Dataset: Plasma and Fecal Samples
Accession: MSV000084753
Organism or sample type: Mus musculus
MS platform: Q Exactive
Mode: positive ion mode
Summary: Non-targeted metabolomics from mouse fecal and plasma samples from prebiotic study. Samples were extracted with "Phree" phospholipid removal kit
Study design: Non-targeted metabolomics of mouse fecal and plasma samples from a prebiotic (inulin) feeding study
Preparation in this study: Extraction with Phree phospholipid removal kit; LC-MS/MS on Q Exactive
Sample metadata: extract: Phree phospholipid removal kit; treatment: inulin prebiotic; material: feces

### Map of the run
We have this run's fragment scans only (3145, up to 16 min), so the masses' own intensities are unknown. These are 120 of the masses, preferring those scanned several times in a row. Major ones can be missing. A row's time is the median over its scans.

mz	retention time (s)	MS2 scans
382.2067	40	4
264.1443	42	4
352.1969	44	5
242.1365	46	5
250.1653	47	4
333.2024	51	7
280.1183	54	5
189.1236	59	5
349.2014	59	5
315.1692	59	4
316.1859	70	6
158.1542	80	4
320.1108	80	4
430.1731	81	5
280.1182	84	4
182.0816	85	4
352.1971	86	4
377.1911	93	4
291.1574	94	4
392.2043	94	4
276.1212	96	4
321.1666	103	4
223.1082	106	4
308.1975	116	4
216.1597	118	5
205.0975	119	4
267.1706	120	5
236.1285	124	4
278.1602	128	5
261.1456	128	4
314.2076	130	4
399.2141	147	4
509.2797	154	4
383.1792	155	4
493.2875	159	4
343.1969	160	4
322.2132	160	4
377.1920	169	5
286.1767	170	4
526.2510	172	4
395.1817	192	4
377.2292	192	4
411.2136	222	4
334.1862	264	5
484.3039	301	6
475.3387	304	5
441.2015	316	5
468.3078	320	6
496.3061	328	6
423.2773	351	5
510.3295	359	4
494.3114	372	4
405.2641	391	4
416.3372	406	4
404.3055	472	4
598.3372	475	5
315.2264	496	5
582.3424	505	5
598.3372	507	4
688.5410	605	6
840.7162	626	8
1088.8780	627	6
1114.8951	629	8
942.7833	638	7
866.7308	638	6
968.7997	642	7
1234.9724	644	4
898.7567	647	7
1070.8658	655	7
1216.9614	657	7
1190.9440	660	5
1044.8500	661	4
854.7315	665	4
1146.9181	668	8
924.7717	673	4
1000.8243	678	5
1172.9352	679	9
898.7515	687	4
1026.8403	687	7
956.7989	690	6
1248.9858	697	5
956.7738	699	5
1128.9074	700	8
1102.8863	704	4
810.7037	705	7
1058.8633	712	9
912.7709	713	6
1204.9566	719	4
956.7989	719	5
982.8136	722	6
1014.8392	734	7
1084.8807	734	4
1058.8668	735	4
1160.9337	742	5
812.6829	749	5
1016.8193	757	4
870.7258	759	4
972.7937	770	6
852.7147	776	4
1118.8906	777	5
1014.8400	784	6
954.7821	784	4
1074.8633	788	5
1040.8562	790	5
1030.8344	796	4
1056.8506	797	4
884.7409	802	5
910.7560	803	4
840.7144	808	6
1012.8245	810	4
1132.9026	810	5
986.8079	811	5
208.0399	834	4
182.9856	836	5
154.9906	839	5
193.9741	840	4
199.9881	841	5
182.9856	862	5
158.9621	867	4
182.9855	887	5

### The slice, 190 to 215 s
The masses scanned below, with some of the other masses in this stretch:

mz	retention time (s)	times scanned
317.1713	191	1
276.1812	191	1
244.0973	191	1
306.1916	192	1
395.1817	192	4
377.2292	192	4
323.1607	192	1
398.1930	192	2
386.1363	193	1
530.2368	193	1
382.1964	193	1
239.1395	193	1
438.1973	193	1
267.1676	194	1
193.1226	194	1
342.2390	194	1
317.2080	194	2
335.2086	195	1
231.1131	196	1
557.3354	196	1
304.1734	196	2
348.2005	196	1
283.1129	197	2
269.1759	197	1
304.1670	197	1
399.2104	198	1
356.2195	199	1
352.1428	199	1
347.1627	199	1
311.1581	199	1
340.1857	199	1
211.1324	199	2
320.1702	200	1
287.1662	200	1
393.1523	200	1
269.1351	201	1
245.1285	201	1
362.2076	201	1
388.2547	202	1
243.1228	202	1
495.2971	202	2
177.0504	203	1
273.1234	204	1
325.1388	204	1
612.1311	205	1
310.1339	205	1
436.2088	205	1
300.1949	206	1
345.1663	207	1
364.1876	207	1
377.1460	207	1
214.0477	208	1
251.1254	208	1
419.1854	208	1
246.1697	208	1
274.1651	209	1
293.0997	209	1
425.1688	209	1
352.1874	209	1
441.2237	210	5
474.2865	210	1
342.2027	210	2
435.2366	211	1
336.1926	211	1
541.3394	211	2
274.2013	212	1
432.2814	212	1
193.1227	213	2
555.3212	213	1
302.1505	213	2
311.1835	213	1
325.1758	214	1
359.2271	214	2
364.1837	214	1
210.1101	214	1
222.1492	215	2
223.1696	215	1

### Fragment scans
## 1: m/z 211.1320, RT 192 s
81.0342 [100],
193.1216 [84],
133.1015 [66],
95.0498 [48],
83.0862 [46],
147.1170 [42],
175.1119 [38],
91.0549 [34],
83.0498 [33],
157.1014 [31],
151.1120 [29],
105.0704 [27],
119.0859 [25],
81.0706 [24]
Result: Neutral losses: H2O to 193.1216, 2 H2O to 175.1119, 3 H2O to 157.1014, CH2O2 + H2O to 147.1170. Low-mass fragments fit 151.1120 C10H15O+, 147.1170 C11H15+, 133.1015 C10H13+, 119.0859 C9H11+, 105.0704 C8H9+, 95.0498 C6H7O+, 91.0549 C7H7+, 83.0862 C6H11+, 83.0498 C5H7O+, 81.0706 C6H9+, 81.0342 C5H5O+. Often a marker: 91.0549 (benzyl or tropylium); isomers are possible.

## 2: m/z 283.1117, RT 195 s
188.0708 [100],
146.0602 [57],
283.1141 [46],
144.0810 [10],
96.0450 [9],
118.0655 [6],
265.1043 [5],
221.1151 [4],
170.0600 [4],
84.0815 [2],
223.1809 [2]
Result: Formula candidates: C13H19N2O3S+, score 0.86. If right, neutral C13H18N2O3S, [M+H]+. Assuming C13H19N2O3S+: peaks explained: 188.0708 C11H10NO2+, 146.0602 C9H8NO+, 144.0810 C10H10N+, 118.0655 C8H8N+, 96.0450 C5H6NO+.

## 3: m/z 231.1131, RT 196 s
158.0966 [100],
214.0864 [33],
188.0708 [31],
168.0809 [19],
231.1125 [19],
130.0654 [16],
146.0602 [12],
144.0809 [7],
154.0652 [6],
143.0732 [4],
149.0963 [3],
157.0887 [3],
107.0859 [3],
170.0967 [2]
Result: [M+H]+ of Tetrahydroharman-3-carboxylic acid (C13H14N2O2); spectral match. CC1NC(C(=O)O)Cc2c1[nH]c1ccccc21 Regioisomers cannot be ruled out by MS2. (Harmala alkaloids).
Fragment ions: 231.1125: C13H15N2O2+ precursor; 214.0864: C13H12NO2+ (NH3 lost); 188.0708: C11H10NO2+ (C2H5N lost); 170.0967: C12H12N+ (CH3NO2 lost); 168.0809: C12H10N+ (CH5NO2 lost); 158.0966: C11H12N+ (C2H3NO2 lost); 154.0652: C11H8N+ (C2H7NO2 lost); 146.0602: C9H8NO+ (C4H7NO lost); 144.0809: C10H10N+ (C3H5NO2 lost); 130.0654: C9H8N+ indolylmethyl (quinolinium)

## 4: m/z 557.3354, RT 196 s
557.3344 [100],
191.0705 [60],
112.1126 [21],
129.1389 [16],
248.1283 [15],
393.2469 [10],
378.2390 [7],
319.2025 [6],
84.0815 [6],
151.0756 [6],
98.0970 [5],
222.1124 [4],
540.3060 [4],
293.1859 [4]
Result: Best ion formula, uncertain: C30H45N4O6+.
Fragment ions: 557.3344: C30H45N4O6+ precursor; 540.3060: C30H42N3O6+ (NH3 lost); 393.2469: C29H31N+•; 378.2390: C20H32N3O4+; 319.2025: C18H27N2O3+; 293.1859: C16H25N2O3+; 248.1283: C14H18NO3+; 222.1124: C12H16NO3+; 191.0705: C11H11O3+; 151.0756: C9H11O2+; 129.1389: C7H17N2+; 112.1126: C7H14N+; 98.0970: C6H12N+; 84.0815: C5H10N+

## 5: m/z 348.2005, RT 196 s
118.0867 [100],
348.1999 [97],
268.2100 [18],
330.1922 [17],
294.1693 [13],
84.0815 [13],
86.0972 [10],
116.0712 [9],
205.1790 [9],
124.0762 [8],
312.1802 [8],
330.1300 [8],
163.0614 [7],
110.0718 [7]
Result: Neutral losses: 3 H2O to 294.1693. Formula candidates: C16H30NO7+, score 0.75. If right, neutral C16H29NO7, [M+H]+. Assuming C16H30NO7+: assigned ions: 330.1922 C16H28NO6+, 312.1802 C16H26NO5+, 294.1693 C16H24NO4+, 163.0614 C6H11O5+, 124.0762 C7H10NO+, 118.0867 C5H12NO2+, 116.0712 C5H10NO2+, 86.0972 C5H12N+, 84.0815 C5H10N+.

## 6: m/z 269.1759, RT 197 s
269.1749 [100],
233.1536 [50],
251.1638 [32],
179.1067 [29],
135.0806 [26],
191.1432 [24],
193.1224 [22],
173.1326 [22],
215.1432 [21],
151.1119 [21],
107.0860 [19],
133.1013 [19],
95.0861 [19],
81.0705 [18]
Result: Ion C15H25O4+, likely [M+H]+ of C15H24O4; structure open.
Chance of each structure for C15H24O4 [M+H]+: Deoxydihydro-artemisinin, CC1CCC2C(C)C(O)OC3OC4(C)CCC1C32O4 0.07; CC1CCC2C(C)COC3OC4(C)CCC1C32OO4 0.03; none of these 0.90
Fragment ions: 269.1749: C15H25O4+ precursor; 251.1638: C15H23O3+ (H2O lost); 233.1536: C15H21O2+ (2 H2O lost); 215.1432: C15H19O+ (3 H2O lost); 193.1224: C12H17O2+ (C3H8O2 lost); 191.1432: C13H19O+ (C2H6O3 lost); 179.1067: C11H15O2+ (C4H10O2 lost); 173.1326: C13H17+; 151.1119: C10H15O+; 135.0806: C9H11O+; 133.1013: C10H13+; 107.0860: C8H11+; 95.0861: C7H11+; 81.0705: C6H9+

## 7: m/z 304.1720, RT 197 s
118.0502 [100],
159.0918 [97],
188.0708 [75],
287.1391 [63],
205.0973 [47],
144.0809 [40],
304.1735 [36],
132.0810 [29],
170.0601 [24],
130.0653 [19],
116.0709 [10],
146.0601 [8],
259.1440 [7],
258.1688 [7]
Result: Low-mass fragments fit 144.0809 C10H10N+, 132.0810 C9H10N+, 130.0653 C9H8N+. Often a marker: 130.0653 (indole methylene); isomers are possible.

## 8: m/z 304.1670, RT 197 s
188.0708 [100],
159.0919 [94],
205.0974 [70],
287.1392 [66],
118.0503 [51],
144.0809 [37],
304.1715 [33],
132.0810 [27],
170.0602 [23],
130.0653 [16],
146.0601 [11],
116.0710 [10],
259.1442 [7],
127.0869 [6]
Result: [M+H]+ of C16H21N3O3; probably Val-trp, CC(C)C(N)C(=O)NC(Cc1c[nH]c2ccccc12)C(=O)O or a near isomer. Class: Carboxylic acids and derivatives.
Chance of each structure for C16H21N3O3 [M+H]+: Val-trp, CC(C)C(N)C(=O)NC(Cc1c[nH]c2ccccc12)C(=O)O 0.25; tryptophylvaline, CC(C)C(NC(=O)C(N)Cc1c[nH]c2ccccc12)C(=O)O 0.09; none of these 0.66
Fragment ions: 287.1392: C16H19N2O3+ (NH3 lost); 259.1442: C15H19N2O2+ (CH3NO lost); 205.0974: C11H13N2O2+ (C5H9NO lost); 188.0708: C11H10NO2+; 170.0602: C11H8NO+; 159.0919: C10H11N2+; 146.0601: C9H8NO+; 144.0809: C10H10N+; 132.0810: C9H10N+; 130.0653: C9H8N+; 127.0869: C6H11N2O+; 118.0503: C4H8NO3+; 116.0710: C5H10NO2+

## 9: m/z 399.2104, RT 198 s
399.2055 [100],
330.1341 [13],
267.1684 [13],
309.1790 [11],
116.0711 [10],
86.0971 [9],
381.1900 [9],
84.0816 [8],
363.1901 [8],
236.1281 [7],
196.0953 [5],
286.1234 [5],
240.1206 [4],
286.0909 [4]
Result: Neutral losses: 2 H2O to 363.1901, C5H8O4 to 267.1684. Low-mass fragments fit 116.0711 C5H10NO2+, 86.0971 C5H12N+, 84.0816 C5H10N+. Often a marker: 86.0971 (leucine or isoleucine immonium), 84.0816 (lysine or pipecolate immonium); isomers are possible.

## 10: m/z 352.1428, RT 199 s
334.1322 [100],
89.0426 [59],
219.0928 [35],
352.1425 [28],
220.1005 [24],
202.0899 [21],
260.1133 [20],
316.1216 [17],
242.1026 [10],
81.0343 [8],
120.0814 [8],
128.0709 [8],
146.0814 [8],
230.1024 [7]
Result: Best ion formula, uncertain: C14H26NO7S+. This scan alone may not settle the call.
Fragment ions: 352.1425: C14H26NO7S+ precursor; 334.1322: C14H24NO6S+ (H2O lost); 316.1216: C14H22NO5S+ (2 H2O lost); 260.1133: C11H18NO6+ (C3H8OS lost); 242.1026: C11H16NO5+; 230.1024: C10H16NO5+; 220.1005: C9H18NO3S+; 202.0899: C9H16NO2S+; 146.0814: C6H12NO3+; 128.0709: C6H10NO2+; 120.0814: C8H10N+; 89.0426: C4H9S+; 81.0343: C5H5O+

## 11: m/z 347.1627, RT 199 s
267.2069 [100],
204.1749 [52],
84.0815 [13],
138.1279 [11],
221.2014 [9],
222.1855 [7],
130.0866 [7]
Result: Neutral losses: SO3 to 267.2069. Low-mass fragments fit 138.1279 C9H16N+, 130.0866 C6H12NO2+, 84.0815 C5H10N+. Formula candidates: C15H27N2O5S+, score 0.11.

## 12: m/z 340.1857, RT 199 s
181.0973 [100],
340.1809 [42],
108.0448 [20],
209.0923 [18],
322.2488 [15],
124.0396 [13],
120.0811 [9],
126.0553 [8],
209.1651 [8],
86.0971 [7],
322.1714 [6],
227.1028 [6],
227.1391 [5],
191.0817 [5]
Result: Ion C16H26N3O5+, likely [M+H]+ of C16H25N3O5; structure open. Class: Carboxylic acids and derivatives.
Fragment ions: 227.1391: C11H19N2O3+; 227.1028: C10H15N2O4+; 209.1651: C12H21N2O+; 209.0923: C10H13N2O3+; 191.0817: C10H11N2O2+; 181.0973: C9H13N2O2+; 126.0553: C6H8NO2+; 124.0396: C6H6NO2+; 120.0811: C8H10N+; 108.0448: C6H6NO+; 86.0971: C5H12N+

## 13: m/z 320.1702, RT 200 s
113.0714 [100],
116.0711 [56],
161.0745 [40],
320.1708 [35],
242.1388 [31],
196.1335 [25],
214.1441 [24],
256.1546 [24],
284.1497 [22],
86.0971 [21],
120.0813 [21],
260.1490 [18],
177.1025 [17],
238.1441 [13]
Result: Neutral losses: 2 H2O to 284.1497, C2H4O2 to 260.1490, CH2O2 + H2O to 256.1546. Low-mass fragments fit 120.0813 C8H10N+, 116.0711 C5H10NO2+, 113.0714 C5H9N2O+, 86.0971 C5H12N+. Often a marker: 120.0813 (phenylalanine immonium), 86.0971 (leucine or isoleucine immonium); isomers are possible.

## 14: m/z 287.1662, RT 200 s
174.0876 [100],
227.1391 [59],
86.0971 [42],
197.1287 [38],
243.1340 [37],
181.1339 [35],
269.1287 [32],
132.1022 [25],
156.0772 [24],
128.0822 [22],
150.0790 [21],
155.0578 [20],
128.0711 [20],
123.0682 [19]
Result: Low-mass fragments fit 128.0822 C5H10N3O+, 86.0971 C5H12N+. Often a marker: 86.0971 (leucine or isoleucine immonium); isomers are possible.

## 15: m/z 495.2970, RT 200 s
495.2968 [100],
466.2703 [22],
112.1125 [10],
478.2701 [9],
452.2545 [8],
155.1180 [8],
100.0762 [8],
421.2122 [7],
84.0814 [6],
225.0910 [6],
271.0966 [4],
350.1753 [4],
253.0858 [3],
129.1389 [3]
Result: Ion C28H39N4O4+, likely [M+H]+ of C28H38N4O4; structure open. Class: Macrolactams.
Chance of each structure for C28H38N4O4 [M+H]+: O=C1CC2NCCCNCCCCN(CCCN1)C(=O)CCc1ccc(O)c(c1)Oc1ccc2cc1 (in silico) 0.18; none of these 0.82
Fragment ions: 495.2968: C28H39N4O4+ precursor; 478.2701: C28H36N3O4+ (NH3 lost); 466.2703: C27H36N3O4+ (CH3N lost); 452.2545: C26H34N3O4+ (C2H5N lost); 421.2122: C25H29N2O4+ (C3H10N2 lost); 350.1753: C22H24NO3+; 271.0966: C16H15O4+; 253.0858: C16H13O3+; 225.0910: C15H13O2+; 155.1180: C8H15N2O+; 129.1389: C7H17N2+; 112.1125: C7H14N+; 100.0762: C5H10NO+; 84.0814: C5H10N+

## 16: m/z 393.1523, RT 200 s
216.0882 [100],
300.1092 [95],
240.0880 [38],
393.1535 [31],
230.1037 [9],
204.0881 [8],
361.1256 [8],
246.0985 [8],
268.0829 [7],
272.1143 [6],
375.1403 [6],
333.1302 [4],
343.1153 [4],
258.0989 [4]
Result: Tentatively COC(=O)NC(C(=O)OC)C(O)Cc1c(C)nc2n(C)c3nc[nH]c3c(=O)n12 (C16H20N6O6, [M+H]+). Class: Carboxylic acids and derivatives.
Chance of each structure for C16H20N6O6 [M+H]+: COC(=O)NC(C(=O)OC)C(O)Cc1c(C)nc2n(C)c3nc[nH]c3c(=O)n12 0.66; COC(=O)NC(CC(O)c1c(C)nc2n(C)c3nc[nH]c3c(=O)n12)C(=O)OC (in silico) 0.03; none of these 0.31
Fragment ions: 393.1535: C16H21N6O6+ precursor; 375.1403: C16H19N6O5+ (H2O lost); 361.1256: C15H17N6O5+ (CH4O lost); 333.1302: C14H17N6O4+ (C2H4O2 lost); 300.1092: C14H14N5O3+ (C2H7NO3 lost)

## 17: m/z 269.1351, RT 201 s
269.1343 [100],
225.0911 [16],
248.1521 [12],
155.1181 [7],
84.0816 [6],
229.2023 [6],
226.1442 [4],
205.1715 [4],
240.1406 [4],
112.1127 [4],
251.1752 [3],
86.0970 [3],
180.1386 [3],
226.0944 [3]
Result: No annotation.

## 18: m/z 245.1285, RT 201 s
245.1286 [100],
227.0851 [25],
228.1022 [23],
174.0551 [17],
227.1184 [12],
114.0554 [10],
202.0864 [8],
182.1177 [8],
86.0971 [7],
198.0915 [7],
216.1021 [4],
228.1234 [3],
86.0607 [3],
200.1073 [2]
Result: Best ion formula, uncertain: C14H17N2O2+.
Fragment ions: 245.1286: C14H17N2O2+ precursor; 228.1022: C14H14NO2+ (NH3 lost); 227.1184: C14H15N2O+ (H2O lost); 216.1021: C13H14NO2+ (CH3N lost); 202.0864: C12H12NO2+ (C2H5N lost); 200.1073: C13H14NO+ (CH3NO lost); 198.0915: C13H12NO+ (CH5NO lost); 174.0551: C10H8NO2+ (C4H9N lost); 114.0554: C5H8NO2+; 86.0971: C5H12N+; 86.0607: C4H8NO+

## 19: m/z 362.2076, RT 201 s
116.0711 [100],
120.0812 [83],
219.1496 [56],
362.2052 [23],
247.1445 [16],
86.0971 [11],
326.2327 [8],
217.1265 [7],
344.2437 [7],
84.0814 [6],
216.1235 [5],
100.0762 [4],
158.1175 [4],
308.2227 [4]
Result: [M+H]+ of C19H27N3O4; a weak lead is Phe-Val-Pro, CC(C)C(NC(=O)C(N)Cc1ccccc1)C(=O)N1CCCC1C(=O)O or something close to it. Class: Carboxylic acids and derivatives.
Chance of each structure for C19H27N3O4 [M+H]+: Phe-Val-Pro, CC(C)C(NC(=O)C(N)Cc1ccccc1)C(=O)N1CCCC1C(=O)O 0.09; Val-Phe-Pro, CC(C)C(N)C(=O)NC(Cc1ccccc1)C(=O)N1CCCC1C(=O)O 0.07; none of these 0.84
Fragment ions: 362.2052: C19H28N3O4+ precursor; 247.1445: C14H19N2O2+; 219.1496: C13H19N2O+; 216.1235: C10H18NO4+; 120.0812: C8H10N+; 116.0711: C5H10NO2+; 100.0762: C5H10NO+; 86.0971: C5H12N+; 84.0814: C5H10N+

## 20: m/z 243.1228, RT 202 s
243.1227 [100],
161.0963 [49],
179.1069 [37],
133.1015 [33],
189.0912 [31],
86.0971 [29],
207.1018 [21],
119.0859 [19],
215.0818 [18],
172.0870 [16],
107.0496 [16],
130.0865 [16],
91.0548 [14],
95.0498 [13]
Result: Neutral losses: 2 H2O to 207.1018, 3 H2O to 189.0912, CH2O2 + H2O to 179.1069. Low-mass fragments fit 172.0870 C10H10N3+, 133.1015 C10H13+, 119.0859 C9H11+, 107.0496 C7H7O+, 95.0498 C6H7O+, 91.0548 C7H7+, 86.0971 C5H12N+. Often a marker: 91.0548 (benzyl or tropylium), 86.0971 (leucine or isoleucine immonium); isomers are possible.

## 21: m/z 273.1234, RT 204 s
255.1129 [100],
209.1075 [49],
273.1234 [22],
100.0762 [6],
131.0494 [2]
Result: Ion C15H17N2O3+, likely [M+H]+ of C15H16N2O3; structure open. Class: Carboxylic acids and derivatives.
Fragment ions: 273.1234: C15H17N2O3+ precursor; 255.1129: C15H15N2O2+ (H2O lost); 209.1075: C14H13N2+ (CH2O2 + H2O lost); 100.0762: C5H10NO+

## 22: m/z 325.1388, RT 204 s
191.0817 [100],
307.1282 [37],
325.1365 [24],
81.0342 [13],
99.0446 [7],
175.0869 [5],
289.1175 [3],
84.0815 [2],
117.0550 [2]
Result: Likely Quinoxalinedione + 2Methyl +, Cc1cc2[nH]c(=O)c(=O)n(CC(O)C(O)C(O)CO)c2cc1C (C15H20N2O6, [M+H]+). Class: Diazanaphthalenes.
Chance of each structure for C15H20N2O6 [M+H]+: Quinoxalinedione + 2Methyl +, Cc1cc2[nH]c(=O)c(=O)n(CC(O)C(O)C(O)CO)c2cc1C 0.84; none of these 0.16
Fragment ions: 325.1365: C15H21N2O6+ precursor; 307.1282: C15H19N2O5+ (H2O lost); 191.0817: C10H11N2O2+ (*n1c(=O)c(=O)[nH]c2cc(C)c(C)cc21); 175.0869: C10H11N2O+; 99.0446: C5H7O2+; 81.0342: C5H5O+

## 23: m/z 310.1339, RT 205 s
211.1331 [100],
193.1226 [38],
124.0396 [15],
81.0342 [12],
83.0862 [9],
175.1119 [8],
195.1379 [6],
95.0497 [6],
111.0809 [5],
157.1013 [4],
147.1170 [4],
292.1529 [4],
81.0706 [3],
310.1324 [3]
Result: Low-mass fragments fit 124.0396 C6H6NO2+, 111.0809 C7H11O+, 95.0497 C6H7O+, 83.0862 C6H11+, 81.0342 C5H5O+.

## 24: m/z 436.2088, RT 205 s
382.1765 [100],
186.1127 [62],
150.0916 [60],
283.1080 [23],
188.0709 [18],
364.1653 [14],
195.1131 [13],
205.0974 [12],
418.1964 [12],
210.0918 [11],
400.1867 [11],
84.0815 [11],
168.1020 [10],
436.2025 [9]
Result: Best ion formula, uncertain: C21H30N3O7+. Another ion of the same compound would help confirm this.
Fragment ions: 418.1964: C21H28N3O6+ (H2O lost); 400.1867: C21H26N3O5+ (2 H2O lost); 382.1765: C21H24N3O4+ (3 H2O lost); 364.1653: C21H22N3O3+; 210.0918: C14H12NO+; 205.0974: C11H13N2O2+; 195.1131: C10H15N2O2+; 188.0709: C11H10NO2+; 186.1127: C9H16NO3+; 168.1020: C9H14NO2+; 150.0916: C9H12NO+; 84.0815: C5H10N+

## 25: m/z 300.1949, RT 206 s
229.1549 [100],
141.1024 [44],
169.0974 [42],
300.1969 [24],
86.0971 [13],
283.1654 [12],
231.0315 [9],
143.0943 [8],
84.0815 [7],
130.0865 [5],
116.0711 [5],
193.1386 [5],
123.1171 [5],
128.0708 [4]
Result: Low-mass fragments fit 130.0865 C6H12NO2+, 116.0711 C5H10NO2+, 86.0971 C5H12N+, 84.0815 C5H10N+.

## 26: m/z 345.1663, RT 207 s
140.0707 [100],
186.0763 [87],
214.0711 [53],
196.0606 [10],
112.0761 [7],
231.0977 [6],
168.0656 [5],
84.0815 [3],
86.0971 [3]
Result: Level 4: C15H24N2O7 | [M+H]+.
Fragment ions: 231.0977: C9H15N2O5+; 214.0711: C9H12NO5+; 196.0606: C9H10NO4+; 186.0763: C8H12NO4+; 168.0656: C8H10NO3+; 140.0707: C7H10NO2+; 112.0761: C6H10NO+

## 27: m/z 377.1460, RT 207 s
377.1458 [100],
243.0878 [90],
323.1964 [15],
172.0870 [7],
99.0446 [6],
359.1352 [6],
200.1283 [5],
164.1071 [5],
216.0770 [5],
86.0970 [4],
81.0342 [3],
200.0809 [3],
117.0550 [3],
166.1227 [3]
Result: C17H20N4O6, [M+H]+: Riboflavin or an isomer (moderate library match). Cc1cc2nc3c(=O)[nH]c(=O)nc-3n(CC(O)C(O)C(O)CO)c2cc1C. (Organoheterocyclic compounds / Pteridines and derivatives).
Fragment ions: 377.1458: C17H21N4O6+ precursor; 359.1352: C17H19N4O5+ (H2O lost); 216.0770: C11H10N3O2+; 172.0870: C10H10N3+; 117.0550: C5H9O3+; 99.0446: C5H7O2+; 81.0342: C5H5O+

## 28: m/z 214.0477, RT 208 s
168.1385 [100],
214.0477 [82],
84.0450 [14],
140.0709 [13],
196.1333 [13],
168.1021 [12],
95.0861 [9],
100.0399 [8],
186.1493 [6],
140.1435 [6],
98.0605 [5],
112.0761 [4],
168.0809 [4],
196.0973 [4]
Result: Best ion formula, uncertain: C10H9NNaO3+. The call may need more than this one scan.

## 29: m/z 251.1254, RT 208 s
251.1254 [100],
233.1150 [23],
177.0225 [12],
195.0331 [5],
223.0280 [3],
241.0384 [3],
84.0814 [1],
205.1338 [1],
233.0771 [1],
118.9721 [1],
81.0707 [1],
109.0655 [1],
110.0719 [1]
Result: Ion C12H20NaO4+, likely [M+Na]+ of C12H20O4; structure open.

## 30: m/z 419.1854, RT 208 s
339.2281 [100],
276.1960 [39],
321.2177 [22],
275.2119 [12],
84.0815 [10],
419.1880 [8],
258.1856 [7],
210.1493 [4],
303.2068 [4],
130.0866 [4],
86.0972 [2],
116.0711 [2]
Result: Neutral losses: SO3 to 339.2281. Formula candidates: C18H31N2O7S+, score 0.66. If right, neutral C18H30N2O7S, [M+H]+. Assuming C18H31N2O7S+: assigned ions: 339.2281 C18H31N2O4+, 321.2177 C18H29N2O3+, 276.1960 C17H26NO2+, 275.2119 C17H27N2O+, 258.1856 C17H24NO+, 210.1493 C12H20NO2+, 84.0815 C5H10N+.

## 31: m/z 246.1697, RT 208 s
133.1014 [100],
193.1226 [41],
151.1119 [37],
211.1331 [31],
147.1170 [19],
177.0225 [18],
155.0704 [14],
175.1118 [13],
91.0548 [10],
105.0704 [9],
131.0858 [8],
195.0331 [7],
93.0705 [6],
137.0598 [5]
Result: Elutes with scan 29, and together they fit one molecule, C12H20O4, as [M+Na]+ there and [M+NH4]+ here. So this ion is probably C12H24NO4+.
Fragment ions: 211.1331: C12H19O3+ (H2O + NH3 lost); 193.1226: C12H17O2+ (2 H2O + NH3 lost); 175.1118: C12H15O+; 151.1119: C10H15O+; 147.1170: C11H15+; 133.1014: C10H13+; 131.0858: C10H11+; 105.0704: C8H9+; 93.0705: C7H9+; 91.0548: C7H7+

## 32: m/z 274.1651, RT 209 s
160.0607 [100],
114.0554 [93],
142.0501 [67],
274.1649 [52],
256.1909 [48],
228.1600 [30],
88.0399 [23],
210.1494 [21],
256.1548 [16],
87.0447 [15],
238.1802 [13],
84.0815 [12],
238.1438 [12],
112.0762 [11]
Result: Ion C13H24NO5+, likely [M+H]+ of C13H23NO5; structure open. Class: Carboxylic acids and derivatives.
Fragment ions: 274.1649: C13H24NO5+ precursor; 256.1548: C13H22NO4+ (H2O lost); 238.1438: C13H20NO3+ (2 H2O lost); 228.1600: C12H22NO3+ (CH2O2 lost); 210.1494: C12H20NO2+ (CH2O2 + H2O lost); 160.0607: C6H10NO4+; 142.0501: C6H8NO3+; 114.0554: C5H8NO2+; 112.0762: C6H10NO+; 88.0399: C3H6NO2+; 87.0447: C4H7O2+; 84.0815: C5H10N+

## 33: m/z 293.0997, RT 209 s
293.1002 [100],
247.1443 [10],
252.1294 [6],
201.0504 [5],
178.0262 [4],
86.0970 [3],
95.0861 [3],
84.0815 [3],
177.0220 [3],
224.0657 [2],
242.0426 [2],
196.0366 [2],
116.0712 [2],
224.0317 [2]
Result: Low-mass fragments fit 116.0712 C5H10NO2+, 95.0861 C7H11+, 86.0970 C5H12N+, 84.0815 C5H10N+. Often a marker: 86.0970 (leucine or isoleucine immonium), 84.0815 (lysine or pipecolate immonium); isomers are possible.

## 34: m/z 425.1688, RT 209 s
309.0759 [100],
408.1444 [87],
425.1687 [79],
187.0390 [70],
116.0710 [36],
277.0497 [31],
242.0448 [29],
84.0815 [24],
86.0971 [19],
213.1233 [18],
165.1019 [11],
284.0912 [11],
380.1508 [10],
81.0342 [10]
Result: Low-mass fragments fit 116.0710 C5H10NO2+, 86.0971 C5H12N+, 84.0815 C5H10N+, 81.0342 C5H5O+. Often a marker: 86.0971 (leucine or isoleucine immonium), 84.0815 (lysine or pipecolate immonium); isomers are possible. Formula candidates: C21H26N2NaO6+, score 0.41.

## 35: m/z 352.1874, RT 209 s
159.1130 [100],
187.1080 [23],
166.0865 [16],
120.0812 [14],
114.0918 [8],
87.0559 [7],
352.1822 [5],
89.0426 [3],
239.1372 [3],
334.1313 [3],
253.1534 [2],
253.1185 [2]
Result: Ion C17H26N3O5+, likely [M+H]+ of C17H25N3O5; structure open. Class: Polypeptides.
Chance of each structure for C17H25N3O5 [M+H]+: Ser-Val-Phe, CC(C)C(NC(=O)C(N)CO)C(=O)NC(Cc1ccccc1)C(=O)O 0.24; Val-Ser-Phe, CC(C)C(N)C(=O)NC(CO)C(=O)NC(Cc1ccccc1)C(=O)O 0.04; none of these 0.72
Fragment ions: 187.1080: C8H15N2O3+; 166.0865: C9H12NO2+; 159.1130: C7H15N2O2+; 120.0812: C8H10N+; 114.0918: C6H12NO+; 87.0559: C3H7N2O+

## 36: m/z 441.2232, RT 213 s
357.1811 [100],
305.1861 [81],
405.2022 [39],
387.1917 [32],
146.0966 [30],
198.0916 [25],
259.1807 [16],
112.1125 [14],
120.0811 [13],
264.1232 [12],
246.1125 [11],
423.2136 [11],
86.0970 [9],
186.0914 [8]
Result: Ion C21H33N2O8+, likely [M+H]+ of C21H32N2O8; structure open. Class: Carboxylic acids and derivatives.
Fragment ions: 423.2136: C21H31N2O7+ (H2O lost); 405.2022: C21H29N2O6+ (2 H2O lost); 387.1917: C21H27N2O5+ (3 H2O lost); 357.1811: C20H25N2O4+; 305.1861: C17H25N2O3+; 264.1232: C14H18NO4+; 259.1807: C16H23N2O+; 246.1125: C14H16NO3+; 198.0916: C13H12NO+; 186.0914: C12H12NO+; 146.0966: C10H12N+; 120.0811: C8H10N+; 112.1125: C7H14N+; 86.0970: C5H12N+

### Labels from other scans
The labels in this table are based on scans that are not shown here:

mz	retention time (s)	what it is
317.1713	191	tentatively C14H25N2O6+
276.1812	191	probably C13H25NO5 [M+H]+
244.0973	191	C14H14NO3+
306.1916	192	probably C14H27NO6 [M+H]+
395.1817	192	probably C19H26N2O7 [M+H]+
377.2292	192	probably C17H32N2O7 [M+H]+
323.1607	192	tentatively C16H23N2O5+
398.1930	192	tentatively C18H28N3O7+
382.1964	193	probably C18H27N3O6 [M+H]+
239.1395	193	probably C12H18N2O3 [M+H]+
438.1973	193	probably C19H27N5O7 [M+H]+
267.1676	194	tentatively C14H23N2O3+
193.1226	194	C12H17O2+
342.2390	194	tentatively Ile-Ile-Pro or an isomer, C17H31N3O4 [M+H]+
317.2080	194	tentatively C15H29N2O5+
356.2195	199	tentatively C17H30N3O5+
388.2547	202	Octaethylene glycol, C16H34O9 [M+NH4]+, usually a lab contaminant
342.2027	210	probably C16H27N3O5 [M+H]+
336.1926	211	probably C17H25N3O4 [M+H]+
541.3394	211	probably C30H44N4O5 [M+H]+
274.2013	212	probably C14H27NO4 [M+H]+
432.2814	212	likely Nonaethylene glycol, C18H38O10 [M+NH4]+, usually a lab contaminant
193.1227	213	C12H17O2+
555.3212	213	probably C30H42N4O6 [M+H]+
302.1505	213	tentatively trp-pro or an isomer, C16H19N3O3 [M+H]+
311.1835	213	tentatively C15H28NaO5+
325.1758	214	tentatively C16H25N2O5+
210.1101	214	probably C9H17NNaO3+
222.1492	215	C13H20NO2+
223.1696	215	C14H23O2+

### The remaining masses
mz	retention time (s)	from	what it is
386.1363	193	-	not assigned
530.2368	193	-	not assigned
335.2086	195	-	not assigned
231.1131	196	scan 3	putatively Tetrahydroharman-3-carboxylic acid, C13H14N2O2 [M+H]+
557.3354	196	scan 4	tentatively C30H45N4O6+
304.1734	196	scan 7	not assigned
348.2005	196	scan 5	not assigned
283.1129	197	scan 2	not assigned
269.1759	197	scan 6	probably C15H24O4 [M+H]+
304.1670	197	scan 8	likely Val-trp or an isomer, C16H21N3O3 [M+H]+
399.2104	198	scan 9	not assigned
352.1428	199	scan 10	tentatively C14H26NO7S+
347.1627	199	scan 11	not assigned
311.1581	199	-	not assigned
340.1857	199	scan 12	probably C16H25N3O5 [M+H]+
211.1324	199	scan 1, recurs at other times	not assigned (perhaps background, or a peak's tail)
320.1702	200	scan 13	not assigned
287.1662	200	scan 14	not assigned
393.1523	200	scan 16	tentatively COC(=O)NC(C(=O)OC)C(O)Cc1c(C)nc2n(C)c3nc[nH]c3c(=O)n12, C16H20N6O6 [M+H]+
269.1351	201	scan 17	not assigned
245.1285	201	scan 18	tentatively C14H17N2O2+
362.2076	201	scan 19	tentatively Phe-Val-Pro or an isomer, C19H27N3O4 [M+H]+
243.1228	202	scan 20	not assigned
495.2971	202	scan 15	probably C28H38N4O4 [M+H]+
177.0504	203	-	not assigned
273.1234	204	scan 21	probably C15H16N2O3 [M+H]+
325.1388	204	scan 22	likely Quinoxalinedione + 2Methyl +, C15H20N2O6 [M+H]+
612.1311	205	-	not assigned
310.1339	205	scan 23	not assigned
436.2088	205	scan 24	tentatively C21H30N3O7+
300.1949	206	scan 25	not assigned
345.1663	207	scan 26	probably C15H24N2O7 [M+H]+
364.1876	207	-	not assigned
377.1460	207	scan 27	tentatively Riboflavin or an isomer, C17H20N4O6 [M+H]+
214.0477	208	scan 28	tentatively C10H9NNaO3+
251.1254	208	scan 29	probably C12H20O4 [M+Na]+
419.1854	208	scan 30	not assigned
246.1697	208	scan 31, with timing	probably [M+NH4]+ of the molecule that gives 251.1254 (C12H20O4)
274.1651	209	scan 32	probably C13H23NO5 [M+H]+
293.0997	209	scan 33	not assigned
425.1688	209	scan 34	not assigned
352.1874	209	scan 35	probably C17H25N3O5 [M+H]+
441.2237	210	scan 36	probably C21H32N2O8 [M+H]+
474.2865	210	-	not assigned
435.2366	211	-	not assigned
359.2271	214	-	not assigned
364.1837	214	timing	probably [M+Na]+ of the molecule that gives 342.2027 (C16H27N3O5)

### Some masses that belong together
- At 208 s, 2 masses probably come from one molecule, C12H20O4: 251.1254 [M+Na]+ and 246.1697 [M+NH4]+.
- At 210 s, 2 masses probably come from one molecule, C16H27N3O5: 342.2027 [M+H]+ and 364.1837 [M+Na]+.